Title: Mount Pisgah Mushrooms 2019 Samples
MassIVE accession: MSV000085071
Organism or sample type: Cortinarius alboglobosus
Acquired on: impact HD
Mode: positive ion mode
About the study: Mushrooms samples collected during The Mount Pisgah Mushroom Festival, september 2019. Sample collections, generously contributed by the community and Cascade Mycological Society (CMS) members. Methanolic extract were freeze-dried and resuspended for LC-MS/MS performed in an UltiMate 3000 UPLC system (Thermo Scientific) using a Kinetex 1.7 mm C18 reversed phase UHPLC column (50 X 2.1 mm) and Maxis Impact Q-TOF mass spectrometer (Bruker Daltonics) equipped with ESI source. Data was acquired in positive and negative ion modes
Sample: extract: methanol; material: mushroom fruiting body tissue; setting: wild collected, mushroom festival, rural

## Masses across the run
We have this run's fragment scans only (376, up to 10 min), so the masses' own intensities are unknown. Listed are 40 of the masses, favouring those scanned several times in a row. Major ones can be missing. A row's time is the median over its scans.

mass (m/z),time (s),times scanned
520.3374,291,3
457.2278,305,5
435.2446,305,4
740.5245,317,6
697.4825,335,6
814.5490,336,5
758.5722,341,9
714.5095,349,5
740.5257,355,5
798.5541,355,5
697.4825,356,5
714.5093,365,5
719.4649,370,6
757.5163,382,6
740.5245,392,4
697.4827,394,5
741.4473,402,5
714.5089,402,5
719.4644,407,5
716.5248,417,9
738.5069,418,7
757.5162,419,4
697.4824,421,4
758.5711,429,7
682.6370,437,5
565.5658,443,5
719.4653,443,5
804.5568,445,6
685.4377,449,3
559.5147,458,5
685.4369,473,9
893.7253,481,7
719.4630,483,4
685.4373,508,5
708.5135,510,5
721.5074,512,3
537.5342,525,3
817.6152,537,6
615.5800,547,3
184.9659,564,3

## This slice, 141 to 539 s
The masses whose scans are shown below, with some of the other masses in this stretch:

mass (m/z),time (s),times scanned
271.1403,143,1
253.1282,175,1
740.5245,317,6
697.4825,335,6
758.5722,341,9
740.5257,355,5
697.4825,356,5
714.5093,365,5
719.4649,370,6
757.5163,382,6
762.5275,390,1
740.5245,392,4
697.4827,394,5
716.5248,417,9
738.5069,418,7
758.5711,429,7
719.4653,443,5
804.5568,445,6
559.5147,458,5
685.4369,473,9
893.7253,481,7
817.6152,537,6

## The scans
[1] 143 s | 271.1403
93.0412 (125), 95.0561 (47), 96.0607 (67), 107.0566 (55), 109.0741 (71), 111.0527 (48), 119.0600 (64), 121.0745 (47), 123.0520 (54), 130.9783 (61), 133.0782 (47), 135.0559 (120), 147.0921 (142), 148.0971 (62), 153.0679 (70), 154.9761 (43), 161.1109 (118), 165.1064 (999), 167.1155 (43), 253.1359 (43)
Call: Small ions: 147.0921 C9H11N2+, 119.0600 C7H7N2+.

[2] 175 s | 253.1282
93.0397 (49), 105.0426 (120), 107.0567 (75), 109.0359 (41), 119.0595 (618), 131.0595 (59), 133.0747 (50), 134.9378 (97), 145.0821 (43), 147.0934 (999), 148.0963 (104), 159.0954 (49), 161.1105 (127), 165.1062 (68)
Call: Small ions: 131.0595 C8H7N2+, 119.0595 C7H7N2+.

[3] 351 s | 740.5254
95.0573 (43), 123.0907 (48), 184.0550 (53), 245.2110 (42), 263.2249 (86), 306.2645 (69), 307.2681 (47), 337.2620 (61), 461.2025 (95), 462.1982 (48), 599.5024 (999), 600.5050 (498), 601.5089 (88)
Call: PE 36:4, C41H74NO8P, [M+H]+; phosphatidylethanolamine by its class-specific fragments.
Fragment ions: m/z 245.2110 C14H29O3+; m/z 306.2645 C16H36NO4+; m/z 599.5024 C39H67O4+

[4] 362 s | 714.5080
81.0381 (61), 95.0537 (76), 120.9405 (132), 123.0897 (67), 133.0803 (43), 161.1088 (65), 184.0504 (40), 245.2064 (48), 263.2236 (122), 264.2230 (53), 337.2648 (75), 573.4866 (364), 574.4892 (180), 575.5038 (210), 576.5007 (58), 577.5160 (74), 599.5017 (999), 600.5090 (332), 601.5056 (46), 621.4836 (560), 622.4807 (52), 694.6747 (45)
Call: Level 3: PE 34:3 | C39H72NO8P | [M+H]+.
Fragment ions: m/z 263.2236 C17H29NO+•; m/z 573.4866 C37H65O4+; m/z 575.5038 C37H67O4+; m/z 576.5007 C36H66NO4+; m/z 577.5160 C37H69O4+; m/z 600.5090 C35H71NO4P+; m/z 621.4836 C34H70O7P+ (C5H3NO lost); m/z 622.4807 C33H69NO7P+ (C6H4O lost)

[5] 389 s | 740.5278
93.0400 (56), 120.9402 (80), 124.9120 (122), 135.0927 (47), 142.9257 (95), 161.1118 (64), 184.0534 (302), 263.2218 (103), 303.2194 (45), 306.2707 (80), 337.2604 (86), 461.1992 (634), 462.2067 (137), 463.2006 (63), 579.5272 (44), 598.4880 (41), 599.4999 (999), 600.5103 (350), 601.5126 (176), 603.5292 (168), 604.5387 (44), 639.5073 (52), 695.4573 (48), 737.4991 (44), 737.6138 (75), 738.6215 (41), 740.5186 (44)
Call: Fragments are those of a phosphatidylethanolamine. Mass fits PE 36:4, C41H74NO8P, as [M+H]+. Sum composition; the individual chains are not resolved.
Fragment ions: m/z 263.2218 C14H31O4+; m/z 600.5103 C35H71NO4P+; m/z 740.5186 C41H75NO8P+ precursor

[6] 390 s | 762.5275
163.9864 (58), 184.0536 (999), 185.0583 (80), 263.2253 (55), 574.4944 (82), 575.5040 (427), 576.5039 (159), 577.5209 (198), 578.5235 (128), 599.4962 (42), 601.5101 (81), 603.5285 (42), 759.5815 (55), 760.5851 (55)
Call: Ion formula C40H77NO10P+; adduct and structure open.

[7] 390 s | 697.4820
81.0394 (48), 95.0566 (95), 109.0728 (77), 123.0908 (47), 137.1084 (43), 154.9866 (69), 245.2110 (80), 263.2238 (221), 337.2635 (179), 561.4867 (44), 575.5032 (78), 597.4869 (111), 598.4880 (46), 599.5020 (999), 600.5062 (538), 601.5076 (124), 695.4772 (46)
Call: Likely formula C39H69O8P ([M+H]+, ion C39H70O8P+). (p = 0.93). Likely class: Glycerophospholipids.
Fragment ions: m/z 245.2110 C14H29O3+; m/z 561.4867 C36H65O4+; m/z 575.5032 C37H67O4+; m/z 597.4869 C39H65O4+; m/z 599.5020 C39H67O4+ (H3PO4 lost)

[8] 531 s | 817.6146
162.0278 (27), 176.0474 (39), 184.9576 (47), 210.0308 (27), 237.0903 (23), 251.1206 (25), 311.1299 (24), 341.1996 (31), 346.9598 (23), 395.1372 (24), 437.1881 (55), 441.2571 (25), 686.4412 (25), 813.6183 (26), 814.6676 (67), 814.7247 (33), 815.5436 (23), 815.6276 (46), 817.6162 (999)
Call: Tentative composition C47H86NaO9+. This ion alone may not settle the call.

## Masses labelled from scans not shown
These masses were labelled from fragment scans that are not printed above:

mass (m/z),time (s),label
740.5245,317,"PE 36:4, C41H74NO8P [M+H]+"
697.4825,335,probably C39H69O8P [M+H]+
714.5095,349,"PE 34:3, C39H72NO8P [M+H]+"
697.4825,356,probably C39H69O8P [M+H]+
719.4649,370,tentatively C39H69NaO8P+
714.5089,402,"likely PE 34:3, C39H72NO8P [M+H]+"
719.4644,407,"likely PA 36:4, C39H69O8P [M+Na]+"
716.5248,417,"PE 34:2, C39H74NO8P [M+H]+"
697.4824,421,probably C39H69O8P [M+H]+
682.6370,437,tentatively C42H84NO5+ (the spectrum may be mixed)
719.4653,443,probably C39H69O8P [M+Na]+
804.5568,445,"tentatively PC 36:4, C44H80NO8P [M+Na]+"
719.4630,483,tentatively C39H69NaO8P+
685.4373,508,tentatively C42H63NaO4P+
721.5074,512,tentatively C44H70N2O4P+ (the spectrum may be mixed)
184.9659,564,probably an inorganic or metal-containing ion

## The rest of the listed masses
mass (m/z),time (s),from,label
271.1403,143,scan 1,unknown
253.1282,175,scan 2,unknown
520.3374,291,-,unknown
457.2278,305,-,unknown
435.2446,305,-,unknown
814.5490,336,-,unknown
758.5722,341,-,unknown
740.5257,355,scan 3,"PE 36:4, C41H74NO8P [M+H]+"
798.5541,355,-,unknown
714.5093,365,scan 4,"PE 34:3, C39H72NO8P [M+H]+"
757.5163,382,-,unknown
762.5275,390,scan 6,probably C40H77NO10P+
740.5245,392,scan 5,"PE 36:4, C41H74NO8P [M+H]+"
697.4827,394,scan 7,probably C39H69O8P [M+H]+
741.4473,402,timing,probably [M+2Na-H]+ of the molecule that gives 719.4644 (likely PA 36:4)
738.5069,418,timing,probably [M+Na]+ of the molecule that gives 716.5248 (PE 34:2)
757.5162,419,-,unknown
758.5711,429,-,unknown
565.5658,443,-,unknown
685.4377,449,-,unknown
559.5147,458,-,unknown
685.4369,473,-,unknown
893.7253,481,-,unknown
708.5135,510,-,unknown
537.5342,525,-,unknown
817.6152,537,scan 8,tentatively C47H86NaO9+
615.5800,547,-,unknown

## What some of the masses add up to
- At 407 s, 2 masses probably come from one molecule, likely PA 36:4 (C39H69O8P): 719.4644 [M+Na]+ and 741.4473 [M+2Na-H]+.
- At 417 s, 2 masses probably come from one molecule, PE 34:2 (C39H74NO8P): 716.5248 [M+H]+ and 738.5069 [M+Na]+.